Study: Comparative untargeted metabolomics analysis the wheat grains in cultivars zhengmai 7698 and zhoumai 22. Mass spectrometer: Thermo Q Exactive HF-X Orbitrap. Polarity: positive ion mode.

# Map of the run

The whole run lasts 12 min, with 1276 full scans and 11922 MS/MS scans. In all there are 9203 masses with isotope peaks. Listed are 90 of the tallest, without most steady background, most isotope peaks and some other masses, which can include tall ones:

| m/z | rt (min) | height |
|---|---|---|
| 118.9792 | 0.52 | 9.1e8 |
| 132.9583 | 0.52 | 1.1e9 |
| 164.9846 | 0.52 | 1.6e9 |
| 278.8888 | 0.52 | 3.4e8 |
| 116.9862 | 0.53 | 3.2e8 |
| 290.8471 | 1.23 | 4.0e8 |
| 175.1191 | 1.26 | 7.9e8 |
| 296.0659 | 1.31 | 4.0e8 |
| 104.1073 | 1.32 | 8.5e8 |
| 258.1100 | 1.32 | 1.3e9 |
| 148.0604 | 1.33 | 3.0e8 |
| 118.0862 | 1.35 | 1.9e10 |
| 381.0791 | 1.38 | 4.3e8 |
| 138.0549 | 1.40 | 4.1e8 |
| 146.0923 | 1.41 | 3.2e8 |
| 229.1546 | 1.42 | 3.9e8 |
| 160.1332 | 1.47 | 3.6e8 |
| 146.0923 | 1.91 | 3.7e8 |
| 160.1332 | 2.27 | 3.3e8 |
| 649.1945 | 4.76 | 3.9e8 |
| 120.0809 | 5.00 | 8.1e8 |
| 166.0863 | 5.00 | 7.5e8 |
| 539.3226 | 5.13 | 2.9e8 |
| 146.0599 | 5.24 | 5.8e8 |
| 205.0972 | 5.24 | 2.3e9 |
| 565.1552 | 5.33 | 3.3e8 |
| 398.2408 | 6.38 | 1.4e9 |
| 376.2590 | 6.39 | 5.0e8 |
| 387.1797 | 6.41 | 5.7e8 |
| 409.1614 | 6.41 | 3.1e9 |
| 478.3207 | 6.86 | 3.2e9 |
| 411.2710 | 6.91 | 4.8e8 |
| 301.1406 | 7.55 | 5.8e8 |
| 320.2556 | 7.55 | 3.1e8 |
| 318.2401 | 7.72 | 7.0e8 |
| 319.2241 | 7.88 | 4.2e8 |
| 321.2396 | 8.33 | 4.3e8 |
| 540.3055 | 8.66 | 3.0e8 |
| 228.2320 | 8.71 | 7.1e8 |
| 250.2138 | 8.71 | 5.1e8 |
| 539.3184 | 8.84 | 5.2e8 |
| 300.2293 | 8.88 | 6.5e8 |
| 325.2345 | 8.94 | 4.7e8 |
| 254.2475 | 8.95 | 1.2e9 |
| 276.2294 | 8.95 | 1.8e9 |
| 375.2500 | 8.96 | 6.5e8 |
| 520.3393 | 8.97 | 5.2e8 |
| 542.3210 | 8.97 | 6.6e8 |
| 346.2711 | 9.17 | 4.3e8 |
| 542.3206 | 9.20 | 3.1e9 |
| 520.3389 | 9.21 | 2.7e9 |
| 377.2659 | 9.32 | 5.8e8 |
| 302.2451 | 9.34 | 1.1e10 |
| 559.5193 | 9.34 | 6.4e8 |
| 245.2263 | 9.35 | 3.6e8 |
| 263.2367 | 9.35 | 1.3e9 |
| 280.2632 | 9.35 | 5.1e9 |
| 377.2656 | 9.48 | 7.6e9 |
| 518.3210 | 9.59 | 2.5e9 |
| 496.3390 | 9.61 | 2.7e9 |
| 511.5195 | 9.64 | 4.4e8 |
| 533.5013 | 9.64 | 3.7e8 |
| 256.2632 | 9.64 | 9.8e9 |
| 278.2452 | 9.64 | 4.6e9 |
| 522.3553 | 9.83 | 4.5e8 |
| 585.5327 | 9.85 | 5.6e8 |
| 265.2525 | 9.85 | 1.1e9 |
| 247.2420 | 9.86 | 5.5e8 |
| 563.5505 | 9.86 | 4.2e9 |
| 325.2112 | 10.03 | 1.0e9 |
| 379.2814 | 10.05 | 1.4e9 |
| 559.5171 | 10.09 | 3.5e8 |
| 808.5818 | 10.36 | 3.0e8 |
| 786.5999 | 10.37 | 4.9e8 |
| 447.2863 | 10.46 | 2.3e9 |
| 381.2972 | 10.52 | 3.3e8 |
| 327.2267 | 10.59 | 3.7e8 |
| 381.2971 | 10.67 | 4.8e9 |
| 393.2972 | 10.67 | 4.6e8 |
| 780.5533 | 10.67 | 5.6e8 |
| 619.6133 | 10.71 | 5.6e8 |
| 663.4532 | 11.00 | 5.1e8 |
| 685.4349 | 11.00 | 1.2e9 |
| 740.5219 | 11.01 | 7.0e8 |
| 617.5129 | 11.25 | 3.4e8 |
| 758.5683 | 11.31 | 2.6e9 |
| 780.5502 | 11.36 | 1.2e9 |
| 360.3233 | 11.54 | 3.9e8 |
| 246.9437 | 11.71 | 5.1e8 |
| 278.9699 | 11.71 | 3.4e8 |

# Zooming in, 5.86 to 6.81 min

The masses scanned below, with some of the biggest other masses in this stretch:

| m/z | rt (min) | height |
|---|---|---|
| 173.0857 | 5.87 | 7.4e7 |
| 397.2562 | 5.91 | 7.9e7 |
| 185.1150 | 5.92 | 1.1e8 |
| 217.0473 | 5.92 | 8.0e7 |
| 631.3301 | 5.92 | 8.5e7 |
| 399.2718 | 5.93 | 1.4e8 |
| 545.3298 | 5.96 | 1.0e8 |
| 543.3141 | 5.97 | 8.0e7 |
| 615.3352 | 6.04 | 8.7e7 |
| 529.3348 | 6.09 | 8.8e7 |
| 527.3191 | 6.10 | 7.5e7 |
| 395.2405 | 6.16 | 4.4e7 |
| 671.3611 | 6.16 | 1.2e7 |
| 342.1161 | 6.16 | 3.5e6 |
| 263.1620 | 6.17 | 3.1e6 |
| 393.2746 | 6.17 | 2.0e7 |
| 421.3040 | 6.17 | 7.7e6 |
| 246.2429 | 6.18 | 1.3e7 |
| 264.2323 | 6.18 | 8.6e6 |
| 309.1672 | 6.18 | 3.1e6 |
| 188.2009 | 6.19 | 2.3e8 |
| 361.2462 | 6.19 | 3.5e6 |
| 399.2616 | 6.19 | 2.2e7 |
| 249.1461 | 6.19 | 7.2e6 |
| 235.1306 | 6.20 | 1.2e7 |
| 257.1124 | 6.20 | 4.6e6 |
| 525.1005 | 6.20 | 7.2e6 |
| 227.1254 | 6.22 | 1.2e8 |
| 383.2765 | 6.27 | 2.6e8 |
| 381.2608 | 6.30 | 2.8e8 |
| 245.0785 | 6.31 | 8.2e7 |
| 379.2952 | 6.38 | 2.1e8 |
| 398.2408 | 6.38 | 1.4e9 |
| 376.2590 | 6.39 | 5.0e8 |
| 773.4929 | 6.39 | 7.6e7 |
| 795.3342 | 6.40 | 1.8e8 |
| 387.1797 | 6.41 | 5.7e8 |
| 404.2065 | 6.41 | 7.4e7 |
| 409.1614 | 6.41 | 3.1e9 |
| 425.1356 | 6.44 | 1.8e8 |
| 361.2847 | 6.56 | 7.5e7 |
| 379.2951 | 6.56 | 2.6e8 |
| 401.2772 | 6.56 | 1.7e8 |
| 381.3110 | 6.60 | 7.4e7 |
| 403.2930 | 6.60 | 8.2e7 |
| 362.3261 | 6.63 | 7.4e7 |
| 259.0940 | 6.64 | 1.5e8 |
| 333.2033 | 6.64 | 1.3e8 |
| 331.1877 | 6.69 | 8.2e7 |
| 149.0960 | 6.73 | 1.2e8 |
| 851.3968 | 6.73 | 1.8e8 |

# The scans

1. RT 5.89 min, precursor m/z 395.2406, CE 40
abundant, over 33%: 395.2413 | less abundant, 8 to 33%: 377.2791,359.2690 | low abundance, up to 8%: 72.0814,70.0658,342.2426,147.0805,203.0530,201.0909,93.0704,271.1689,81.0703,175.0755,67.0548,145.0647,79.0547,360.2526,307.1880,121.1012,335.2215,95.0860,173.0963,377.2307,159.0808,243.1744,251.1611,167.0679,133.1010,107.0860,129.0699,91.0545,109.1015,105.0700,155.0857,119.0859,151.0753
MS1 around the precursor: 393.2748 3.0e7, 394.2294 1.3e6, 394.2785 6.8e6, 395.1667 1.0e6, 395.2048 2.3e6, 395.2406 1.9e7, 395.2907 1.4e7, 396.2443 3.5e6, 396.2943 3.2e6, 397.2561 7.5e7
Small ions: 155.0857 C12H11+, 133.1010 C10H13+, 129.0699 C10H9+, 121.1012 C9H13+, 119.0859 C9H11+, 109.1015 C8H13+, 107.0860 C8H11+, 105.0700 C8H9+, 95.0860 C7H11+, 93.0704 C7H9+, 91.0545 C7H7+, 81.0703 C6H9+, 79.0547 C6H7+, 72.0814 C4H10N+, 70.0658 C4H8N+, 67.0548 C5H7+. Often a marker: 70.0658 (proline immonium); isomers are possible. The spectrum may be mixed.

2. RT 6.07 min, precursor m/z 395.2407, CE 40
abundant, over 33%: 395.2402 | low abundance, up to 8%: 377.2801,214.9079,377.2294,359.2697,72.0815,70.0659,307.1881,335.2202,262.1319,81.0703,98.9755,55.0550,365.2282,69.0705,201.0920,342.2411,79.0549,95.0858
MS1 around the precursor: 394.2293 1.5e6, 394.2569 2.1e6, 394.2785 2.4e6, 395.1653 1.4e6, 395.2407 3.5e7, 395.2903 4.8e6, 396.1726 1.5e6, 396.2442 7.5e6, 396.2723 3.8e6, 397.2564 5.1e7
Neutral losses: C2H4O2 to 335.2202. Small ions: 95.0858 C7H11+, 81.0703 C6H9+, 79.0549 C6H7+, 72.0815 C4H10N+, 70.0659 C4H8N+, 69.0705 C5H9+, 55.0550 C4H7+. Often a marker: 70.0659 (proline immonium); isomers are possible.

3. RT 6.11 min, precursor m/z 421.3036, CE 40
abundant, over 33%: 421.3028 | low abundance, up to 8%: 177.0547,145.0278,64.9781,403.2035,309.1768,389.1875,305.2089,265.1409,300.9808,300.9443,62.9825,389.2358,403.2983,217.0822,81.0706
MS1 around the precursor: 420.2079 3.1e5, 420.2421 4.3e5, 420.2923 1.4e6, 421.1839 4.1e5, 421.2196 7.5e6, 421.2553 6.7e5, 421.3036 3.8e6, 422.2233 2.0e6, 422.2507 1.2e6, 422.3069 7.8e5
Best ion formula, uncertain: C22H42N2NaO4+. Another ion of the same compound would help confirm this. The spectrum may be mixed.

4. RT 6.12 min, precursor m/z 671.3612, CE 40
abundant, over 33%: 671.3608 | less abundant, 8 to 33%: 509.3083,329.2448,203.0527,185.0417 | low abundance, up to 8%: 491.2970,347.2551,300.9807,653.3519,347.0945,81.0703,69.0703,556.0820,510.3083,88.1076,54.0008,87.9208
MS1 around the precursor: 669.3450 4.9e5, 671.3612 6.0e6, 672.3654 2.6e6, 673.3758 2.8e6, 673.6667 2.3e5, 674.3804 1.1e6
Ion C32H56NaO13+, likely [M+Na]+ of C32H56O13; structure open. (p = 0.96).
Fragment ions: 69.0703 C5H9+ | 81.0703 C6H9+ | 185.0417 C6H10NaO5+ | 203.0527 C6H12NaO6+ | 300.9807 C8H6NaO11+ | 329.2448 C20H34NaO2+ | 347.0945 C12H20NaO10+ | 509.3083 C26H46NaO8+ | 653.3519 C32H54NaO12+ | 671.3608 C32H56NaO13+ precursor

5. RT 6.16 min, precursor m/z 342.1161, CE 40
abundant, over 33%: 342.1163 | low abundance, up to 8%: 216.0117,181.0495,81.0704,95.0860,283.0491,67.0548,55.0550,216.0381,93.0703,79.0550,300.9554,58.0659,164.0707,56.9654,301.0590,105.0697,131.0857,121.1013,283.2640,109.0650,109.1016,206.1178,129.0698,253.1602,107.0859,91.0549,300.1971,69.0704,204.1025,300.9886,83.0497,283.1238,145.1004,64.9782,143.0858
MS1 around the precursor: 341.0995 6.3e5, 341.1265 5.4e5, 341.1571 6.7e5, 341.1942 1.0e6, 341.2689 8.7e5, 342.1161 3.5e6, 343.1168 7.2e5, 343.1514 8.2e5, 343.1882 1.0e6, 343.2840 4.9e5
Tentative formulas, best first: C13H21NNaO8+, score 0.49. Small ions: 143.0858 C11H11+, 131.0857 C10H11+, 129.0698 C10H9+, 121.1013 C9H13+, 109.1016 C8H13+, 109.0650 C7H9O+, 107.0859 C8H11+, 105.0697 C8H9+, 95.0860 C7H11+, 93.0703 C7H9+, 91.0549 C7H7+, 83.0497 C5H7O+, 81.0704 C6H9+, 79.0550 C6H7+, 69.0704 C5H9+, 67.0548 C5H7+, 58.0659 C3H8N+, 55.0550 C4H7+. Often a marker: 91.0549 (benzyl or tropylium); isomers are possible.

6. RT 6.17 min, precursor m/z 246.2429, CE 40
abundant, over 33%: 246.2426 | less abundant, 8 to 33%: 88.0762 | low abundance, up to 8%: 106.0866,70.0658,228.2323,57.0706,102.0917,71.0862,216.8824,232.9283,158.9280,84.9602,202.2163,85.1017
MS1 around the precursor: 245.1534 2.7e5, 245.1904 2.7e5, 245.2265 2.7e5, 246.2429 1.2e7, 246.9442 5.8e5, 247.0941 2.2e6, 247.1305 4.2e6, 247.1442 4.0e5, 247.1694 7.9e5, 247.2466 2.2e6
Ion formula C14H32NO2+; adduct and structure open. (p = 1.00).
Fragment ions: 57.0706 C4H9+ | 71.0862 C5H11+ | 85.1017 C6H13+ | 202.2163 C12H28NO+ | 228.2323 C14H30NO+ | 246.2426 C14H32NO2+ precursor

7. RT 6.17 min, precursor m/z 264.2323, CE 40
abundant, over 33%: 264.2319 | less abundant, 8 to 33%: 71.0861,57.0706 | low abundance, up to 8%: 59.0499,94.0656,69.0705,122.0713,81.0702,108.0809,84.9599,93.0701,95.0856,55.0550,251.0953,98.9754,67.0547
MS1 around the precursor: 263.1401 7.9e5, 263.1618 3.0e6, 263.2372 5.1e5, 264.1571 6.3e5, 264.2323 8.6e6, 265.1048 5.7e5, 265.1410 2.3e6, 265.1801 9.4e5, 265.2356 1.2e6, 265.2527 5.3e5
Ion formula C17H30NO+; adduct and structure open. (p = 0.95).
Fragment ions: 55.0550 C4H7+ | 57.0706 C4H9+ | 59.0499 C3H7O+ | 67.0547 C5H7+ | 69.0705 C5H9+ | 71.0861 C5H11+ | 81.0702 C6H9+ | 93.0701 C7H9+ | 94.0656 C6H8N+ | 95.0856 C7H11+ | 108.0809 C7H10N+ | 264.2319 C17H30NO+ precursor

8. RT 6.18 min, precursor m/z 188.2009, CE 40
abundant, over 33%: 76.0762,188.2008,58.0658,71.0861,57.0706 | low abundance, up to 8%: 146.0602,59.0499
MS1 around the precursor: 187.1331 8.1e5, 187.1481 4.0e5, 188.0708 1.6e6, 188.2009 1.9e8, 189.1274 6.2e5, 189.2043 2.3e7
Ion C11H26NO+, likely [M+H]+ of C11H25NO; structure open. (p = 1.00).
Fragment ions: 57.0706 C4H9+ | 58.0658 C3H8N+ | 71.0861 C5H11+ | 76.0762 C3H10NO+ | 188.2008 C11H26NO+ precursor

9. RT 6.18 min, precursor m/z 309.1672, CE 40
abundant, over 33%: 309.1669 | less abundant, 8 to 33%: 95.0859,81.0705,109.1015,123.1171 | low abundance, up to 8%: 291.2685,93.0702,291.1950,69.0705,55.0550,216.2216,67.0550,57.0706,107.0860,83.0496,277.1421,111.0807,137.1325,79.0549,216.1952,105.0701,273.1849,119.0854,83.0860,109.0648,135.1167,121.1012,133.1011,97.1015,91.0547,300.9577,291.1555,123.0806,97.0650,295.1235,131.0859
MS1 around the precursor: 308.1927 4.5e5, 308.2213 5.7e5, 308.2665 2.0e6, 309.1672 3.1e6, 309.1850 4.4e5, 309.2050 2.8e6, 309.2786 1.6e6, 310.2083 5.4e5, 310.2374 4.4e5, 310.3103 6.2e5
Ion C15H26NaO5+, likely [M+Na]+ of C15H26O5; structure open. A better scan would help confirm this. (p = 0.75) The spectrum may be mixed.
Fragment ions: 55.0550 C4H7+ | 57.0706 C4H9+ | 67.0550 C5H7+ | 69.0705 C5H9+ | 79.0549 C6H7+ | 81.0705 C6H9+ | 83.0496 C5H7O+ | 83.0860 C6H11+ | 91.0547 C7H7+ | 93.0702 C7H9+ | 95.0859 C7H11+ | 97.0650 C6H9O+ | 97.1015 C7H13+ | 105.0701 C8H9+ | 107.0860 C8H11+ | 109.0648 C7H9O+ | 109.1015 C8H13+ | 111.0807 C7H11O+ | 119.0854 C9H11+ | 121.1012 C9H13+ | 123.0806 C8H11O+ | 123.1171 C9H15+ | 131.0859 C10H11+ | 133.1011 C10H13+ | 135.1167 C10H15+ | 137.1325 C10H17+ | 277.1421 C14H22NaO4+ | 309.1669 C15H26NaO5+ precursor

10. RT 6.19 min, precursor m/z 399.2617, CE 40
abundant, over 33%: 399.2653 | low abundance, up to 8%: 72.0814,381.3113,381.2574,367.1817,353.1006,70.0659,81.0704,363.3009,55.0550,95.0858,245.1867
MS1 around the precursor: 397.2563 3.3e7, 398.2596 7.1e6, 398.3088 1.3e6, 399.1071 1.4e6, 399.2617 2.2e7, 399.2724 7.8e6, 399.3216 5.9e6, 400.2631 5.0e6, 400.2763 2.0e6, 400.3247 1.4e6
Ion formula C22H36N2NaO3+; adduct and structure open. Another ion of the same compound would help confirm this. (p = 0.96).
Fragment ions: 55.0550 C4H7+ | 70.0659 C4H8N+ | 72.0814 C4H10N+ | 81.0704 C6H9+ | 95.0858 C7H11+ | 245.1867 C12H25N2O3+ | 399.2653 C22H36N2NaO3+ precursor

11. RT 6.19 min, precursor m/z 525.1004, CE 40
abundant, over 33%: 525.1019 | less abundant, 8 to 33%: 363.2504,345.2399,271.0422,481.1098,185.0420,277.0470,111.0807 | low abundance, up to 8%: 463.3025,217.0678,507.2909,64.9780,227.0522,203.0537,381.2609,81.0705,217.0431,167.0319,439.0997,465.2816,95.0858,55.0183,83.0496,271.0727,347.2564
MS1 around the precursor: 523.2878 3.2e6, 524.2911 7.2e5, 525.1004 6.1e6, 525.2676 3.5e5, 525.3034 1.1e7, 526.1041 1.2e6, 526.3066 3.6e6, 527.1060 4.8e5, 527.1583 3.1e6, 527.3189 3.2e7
Ion C24H22NaO12+, likely [M+Na]+ of C24H22O12; structure open. The spectrum may be mixed.

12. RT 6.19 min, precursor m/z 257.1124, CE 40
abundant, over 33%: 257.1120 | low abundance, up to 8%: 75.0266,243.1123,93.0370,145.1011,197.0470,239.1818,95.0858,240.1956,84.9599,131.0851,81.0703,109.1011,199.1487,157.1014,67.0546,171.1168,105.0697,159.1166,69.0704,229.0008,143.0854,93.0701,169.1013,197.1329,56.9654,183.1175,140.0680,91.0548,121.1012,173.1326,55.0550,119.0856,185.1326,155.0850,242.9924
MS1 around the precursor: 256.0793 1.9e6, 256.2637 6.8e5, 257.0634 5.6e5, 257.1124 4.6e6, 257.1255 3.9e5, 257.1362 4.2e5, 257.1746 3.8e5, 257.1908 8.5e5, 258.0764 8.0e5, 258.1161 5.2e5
Small ions: 171.1168 C13H15+, 169.1013 C13H13+, 157.1014 C12H13+, 145.1011 C11H13+, 143.0854 C11H11+, 119.0856 C9H11+, 105.0697 C8H9+, 95.0858 C7H11+, 93.0701 C7H9+, 91.0548 C7H7+, 81.0703 C6H9+, 69.0704 C5H9+, 67.0546 C5H7+, 55.0550 C4H7+. Often a marker: 91.0548 (benzyl or tropylium); isomers are possible.

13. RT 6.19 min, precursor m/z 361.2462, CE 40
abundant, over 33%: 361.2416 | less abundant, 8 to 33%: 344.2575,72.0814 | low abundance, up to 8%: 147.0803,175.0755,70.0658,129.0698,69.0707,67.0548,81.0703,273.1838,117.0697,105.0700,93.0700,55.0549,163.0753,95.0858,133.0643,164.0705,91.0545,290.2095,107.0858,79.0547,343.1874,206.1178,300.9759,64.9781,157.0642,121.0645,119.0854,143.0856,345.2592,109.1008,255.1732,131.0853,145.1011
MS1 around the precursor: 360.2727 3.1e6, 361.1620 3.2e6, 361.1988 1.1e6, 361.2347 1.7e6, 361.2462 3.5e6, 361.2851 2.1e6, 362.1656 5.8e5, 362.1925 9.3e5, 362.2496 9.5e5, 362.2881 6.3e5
Small ions: 145.1011 C11H13+, 143.0856 C11H11+, 131.0853 C10H11+, 129.0698 C10H9+, 119.0854 C9H11+, 117.0697 C9H9+, 109.1008 C8H13+, 107.0858 C8H11+, 105.0700 C8H9+, 95.0858 C7H11+, 93.0700 C7H9+, 91.0545 C7H7+, 81.0703 C6H9+, 79.0547 C6H7+, 72.0814 C4H10N+, 70.0658 C4H8N+, 69.0707 C5H9+, 67.0548 C5H7+, 55.0549 C4H7+. Often a marker: 70.0658 (proline immonium); isomers are possible. The spectrum may be mixed.

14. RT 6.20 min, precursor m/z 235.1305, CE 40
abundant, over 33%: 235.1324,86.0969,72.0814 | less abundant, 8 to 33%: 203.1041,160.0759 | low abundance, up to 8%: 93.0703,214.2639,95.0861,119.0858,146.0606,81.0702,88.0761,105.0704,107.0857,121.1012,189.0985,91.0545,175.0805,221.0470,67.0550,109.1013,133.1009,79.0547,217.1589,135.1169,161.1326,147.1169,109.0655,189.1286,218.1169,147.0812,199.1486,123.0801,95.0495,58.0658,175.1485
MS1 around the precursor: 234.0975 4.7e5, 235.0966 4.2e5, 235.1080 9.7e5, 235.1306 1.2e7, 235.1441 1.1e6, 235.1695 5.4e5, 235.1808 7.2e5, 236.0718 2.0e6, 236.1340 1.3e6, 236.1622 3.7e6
Neutral losses: CH4O to 203.1041. Small ions: 135.1169 C10H15+, 121.1012 C9H13+, 109.1013 C8H13+, 109.0655 C7H9O+, 107.0857 C8H11+, 95.0861 C7H11+, 93.0703 C7H9+, 88.0761 C4H10NO+, 86.0969 C5H12N+, 81.0702 C6H9+, 79.0547 C6H7+, 72.0814 C4H10N+, 67.0550 C5H7+. Often a marker: 86.0969 (leucine or isoleucine immonium); isomers are possible.

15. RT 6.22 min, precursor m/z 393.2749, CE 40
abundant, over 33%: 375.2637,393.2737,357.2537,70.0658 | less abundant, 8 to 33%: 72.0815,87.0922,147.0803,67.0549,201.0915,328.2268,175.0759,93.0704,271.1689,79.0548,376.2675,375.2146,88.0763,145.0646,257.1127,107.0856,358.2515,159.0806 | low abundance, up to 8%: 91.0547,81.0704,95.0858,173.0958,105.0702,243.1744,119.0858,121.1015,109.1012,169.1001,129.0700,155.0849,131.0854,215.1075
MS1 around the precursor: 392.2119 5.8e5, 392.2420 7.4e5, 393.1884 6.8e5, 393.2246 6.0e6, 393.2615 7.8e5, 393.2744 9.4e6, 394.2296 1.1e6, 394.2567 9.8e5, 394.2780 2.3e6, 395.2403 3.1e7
Ion C22H37N2O4+, likely [M+H]+ of C22H36N2O4; structure open. (p = 0.82).
Fragment ions: 67.0549 C5H7+ | 70.0658 C4H8N+ | 72.0815 C4H10N+ | 79.0548 C6H7+ | 81.0704 C6H9+ | 87.0922 C4H11N2+ | 88.0763 C4H10NO+ | 91.0547 C7H7+ | 93.0704 C7H9+ | 95.0858 C7H11+ | 105.0702 C8H9+ | 107.0856 C8H11+ | 109.1012 C8H13+ | 119.0858 C9H11+ | 121.1015 C9H13+ | 129.0700 C10H9+ | 131.0854 C10H11+ | 145.0646 C10H9O+ | 147.0803 C10H11O+ | 159.0806 C11H11O+ | 173.0958 C12H13O+ | 175.0759 C11H11O2+ | 201.0915 C13H13O2+ | 215.1075 C14H15O2+ | 243.1744 C17H23O+ | 328.2268 C21H30NO2+ | 357.2537 C22H33N2O2+ | 393.2737 C22H37N2O4+ precursor

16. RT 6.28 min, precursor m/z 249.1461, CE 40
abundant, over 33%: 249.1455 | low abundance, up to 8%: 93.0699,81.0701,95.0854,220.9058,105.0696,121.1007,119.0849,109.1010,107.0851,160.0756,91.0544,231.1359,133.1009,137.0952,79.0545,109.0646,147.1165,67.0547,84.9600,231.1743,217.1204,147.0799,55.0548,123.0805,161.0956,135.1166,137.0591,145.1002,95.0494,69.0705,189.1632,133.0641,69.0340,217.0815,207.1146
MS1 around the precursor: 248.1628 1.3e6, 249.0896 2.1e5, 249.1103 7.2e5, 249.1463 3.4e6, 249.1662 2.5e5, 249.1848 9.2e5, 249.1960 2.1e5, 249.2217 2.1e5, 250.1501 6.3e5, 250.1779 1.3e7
Ion formula C13H22NaO3+; adduct and structure open. Another ion of the same compound would help confirm this. (p = 0.96).
Fragment ions: 55.0548 C4H7+ | 67.0547 C5H7+ | 69.0340 C4H5O+ | 69.0705 C5H9+ | 79.0545 C6H7+ | 81.0701 C6H9+ | 91.0544 C7H7+ | 93.0699 C7H9+ | 95.0494 C6H7O+ | 95.0854 C7H11+ | 105.0696 C8H9+ | 107.0851 C8H11+ | 109.0646 C7H9O+ | 109.1010 C8H13+ | 121.1007 C9H13+ | 123.0805 C8H11O+ | 133.1009 C10H13+ | 135.1166 C10H15+ | 147.0799 C10H11O+ | 147.1165 C11H15+ | 161.0956 C11H13O+ | 217.1204 C12H18NaO2+ | 231.1359 C13H20NaO2+ | 249.1455 C13H22NaO3+ precursor

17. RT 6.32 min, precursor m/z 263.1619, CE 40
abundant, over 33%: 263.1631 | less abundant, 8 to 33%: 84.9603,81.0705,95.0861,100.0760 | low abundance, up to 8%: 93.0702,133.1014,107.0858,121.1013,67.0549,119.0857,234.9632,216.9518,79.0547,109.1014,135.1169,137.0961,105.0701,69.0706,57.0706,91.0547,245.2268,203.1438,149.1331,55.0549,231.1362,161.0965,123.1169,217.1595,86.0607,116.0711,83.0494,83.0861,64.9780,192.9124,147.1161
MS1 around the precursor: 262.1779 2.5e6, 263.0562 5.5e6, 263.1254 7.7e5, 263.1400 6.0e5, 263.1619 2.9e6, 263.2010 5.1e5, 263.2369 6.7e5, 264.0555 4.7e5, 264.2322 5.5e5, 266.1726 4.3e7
Best ion formula, uncertain: C14H24NaO3+. (p = 0.81) The spectrum may be mixed.
Fragment ions: 55.0549 C4H7+ | 57.0706 C4H9+ | 67.0549 C5H7+ | 69.0706 C5H9+ | 79.0547 C6H7+ | 81.0705 C6H9+ | 83.0494 C5H7O+ | 83.0861 C6H11+ | 91.0547 C7H7+ | 93.0702 C7H9+ | 95.0861 C7H11+ | 105.0701 C8H9+ | 107.0858 C8H11+ | 109.1014 C8H13+ | 119.0857 C9H11+ | 121.1013 C9H13+ | 123.1169 C9H15+ | 133.1014 C10H13+ | 135.1169 C10H15+ | 137.0961 C9H13O+ | 149.1331 C11H17+ | 161.0965 C11H13O+ | 203.1438 C14H19O+ | 231.1362 C13H20NaO2+ | 263.1631 C14H24NaO3+ precursor

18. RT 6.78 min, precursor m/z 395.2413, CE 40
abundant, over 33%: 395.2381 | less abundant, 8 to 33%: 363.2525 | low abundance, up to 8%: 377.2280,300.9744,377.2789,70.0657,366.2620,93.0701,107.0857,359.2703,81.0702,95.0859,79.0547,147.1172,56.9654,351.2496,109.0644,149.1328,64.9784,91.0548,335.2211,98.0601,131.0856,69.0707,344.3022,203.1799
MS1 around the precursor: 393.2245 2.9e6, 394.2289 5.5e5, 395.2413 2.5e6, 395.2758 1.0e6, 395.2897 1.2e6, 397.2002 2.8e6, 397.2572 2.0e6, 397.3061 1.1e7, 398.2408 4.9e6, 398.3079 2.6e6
Neutral losses: C2H4O2 to 335.2211. Small ions: 149.1328 C11H17+, 147.1172 C11H15+, 131.0856 C10H11+, 107.0857 C8H11+, 98.0601 C5H8NO+, 95.0859 C7H11+, 93.0701 C7H9+, 91.0548 C7H7+, 81.0702 C6H9+, 79.0547 C6H7+, 70.0657 C4H8N+, 69.0707 C5H9+. Often a marker: 91.0548 (benzyl or tropylium), 70.0657 (proline immonium); isomers are possible.

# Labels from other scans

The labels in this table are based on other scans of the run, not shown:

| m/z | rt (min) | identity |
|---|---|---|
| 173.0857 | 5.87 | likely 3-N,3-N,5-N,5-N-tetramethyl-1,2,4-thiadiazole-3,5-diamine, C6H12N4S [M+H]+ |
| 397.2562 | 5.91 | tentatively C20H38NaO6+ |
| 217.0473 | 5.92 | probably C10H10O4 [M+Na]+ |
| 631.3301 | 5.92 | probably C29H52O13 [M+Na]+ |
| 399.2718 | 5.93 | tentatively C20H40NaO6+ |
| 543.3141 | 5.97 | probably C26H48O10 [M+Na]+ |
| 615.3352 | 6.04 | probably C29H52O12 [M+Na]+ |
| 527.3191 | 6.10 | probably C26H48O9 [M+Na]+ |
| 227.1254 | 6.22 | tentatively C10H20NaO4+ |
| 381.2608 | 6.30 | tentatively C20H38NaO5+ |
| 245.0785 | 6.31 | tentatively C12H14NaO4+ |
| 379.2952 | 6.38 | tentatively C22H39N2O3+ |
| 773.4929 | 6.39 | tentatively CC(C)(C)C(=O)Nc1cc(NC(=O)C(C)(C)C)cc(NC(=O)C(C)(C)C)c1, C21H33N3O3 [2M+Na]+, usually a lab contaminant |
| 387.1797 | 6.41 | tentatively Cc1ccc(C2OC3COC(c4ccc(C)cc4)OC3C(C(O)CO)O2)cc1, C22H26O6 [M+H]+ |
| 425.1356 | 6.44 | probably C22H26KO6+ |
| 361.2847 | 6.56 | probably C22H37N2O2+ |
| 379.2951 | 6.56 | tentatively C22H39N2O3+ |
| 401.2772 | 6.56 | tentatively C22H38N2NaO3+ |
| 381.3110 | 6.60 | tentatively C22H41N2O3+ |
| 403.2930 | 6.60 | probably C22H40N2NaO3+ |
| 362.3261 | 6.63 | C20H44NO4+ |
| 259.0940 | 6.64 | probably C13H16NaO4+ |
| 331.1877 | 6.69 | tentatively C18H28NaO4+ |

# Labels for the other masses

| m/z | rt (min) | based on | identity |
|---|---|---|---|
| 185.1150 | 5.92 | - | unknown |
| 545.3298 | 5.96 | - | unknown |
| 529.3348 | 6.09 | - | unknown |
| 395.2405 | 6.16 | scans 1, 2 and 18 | unknown |
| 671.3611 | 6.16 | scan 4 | probably C32H56O13 [M+Na]+ |
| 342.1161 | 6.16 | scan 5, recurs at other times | unknown (perhaps background, or a peak's tail) |
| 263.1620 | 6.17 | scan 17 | tentatively C14H24NaO3+ (the spectrum may be mixed) |
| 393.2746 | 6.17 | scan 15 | probably C22H36N2O4 [M+H]+ |
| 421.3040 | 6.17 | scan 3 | tentatively C22H42N2NaO4+ (the spectrum may be mixed) |
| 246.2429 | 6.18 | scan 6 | C14H32NO2+ |
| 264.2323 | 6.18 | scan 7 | C17H30NO+ |
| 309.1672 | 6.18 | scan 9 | probably C15H26O5 [M+Na]+ (the spectrum may be mixed) |
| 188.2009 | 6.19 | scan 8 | probably C11H25NO [M+H]+ |
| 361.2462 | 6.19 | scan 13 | unknown |
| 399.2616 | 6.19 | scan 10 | probably C22H36N2NaO3+ |
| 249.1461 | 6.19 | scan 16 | probably C13H22NaO3+ |
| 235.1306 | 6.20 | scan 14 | unknown |
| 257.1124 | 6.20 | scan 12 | unknown |
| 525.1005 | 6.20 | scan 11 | probably C24H22O12 [M+Na]+ (the spectrum may be mixed) |
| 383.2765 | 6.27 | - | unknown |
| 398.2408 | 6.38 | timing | probably [M+Na]+ of the molecule that gives 773.4929 (C21H33N3O3), usually a lab contaminant |
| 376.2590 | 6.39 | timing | probably [M+H]+ of the molecule that gives 773.4929 (C21H33N3O3), usually a lab contaminant |
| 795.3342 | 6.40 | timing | probably [2M+Na]+ of the molecule that gives 387.1797 (C22H26O6) |
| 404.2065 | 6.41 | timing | probably [M+NH4]+ of the molecule that gives 387.1797 (C22H26O6) |
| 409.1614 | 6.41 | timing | probably [M+Na]+ of the molecule that gives 387.1797 (C22H26O6) |
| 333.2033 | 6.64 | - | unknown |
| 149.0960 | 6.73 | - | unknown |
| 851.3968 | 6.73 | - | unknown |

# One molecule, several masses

- At 6.39 min, 3 masses probably come from one molecule, tentatively CC(C)(C)C(=O)Nc1cc(NC(=O)C(C)(C)C)cc(NC(=O)C(C)(C)C)c1 (C21H33N3O3), usually a lab contaminant: 773.4929 [2M+Na]+, 376.2590 [M+H]+ and 398.2408 [M+Na]+.
- At 6.41 min, 4 masses probably come from one molecule, tentatively Cc1ccc(C2OC3COC(c4ccc(C)cc4)OC3C(C(O)CO)O2)cc1 (C22H26O6): 387.1797 [M+H]+, 409.1614 [M+Na]+, 404.2065 [M+NH4]+ and 795.3342 [2M+Na]+.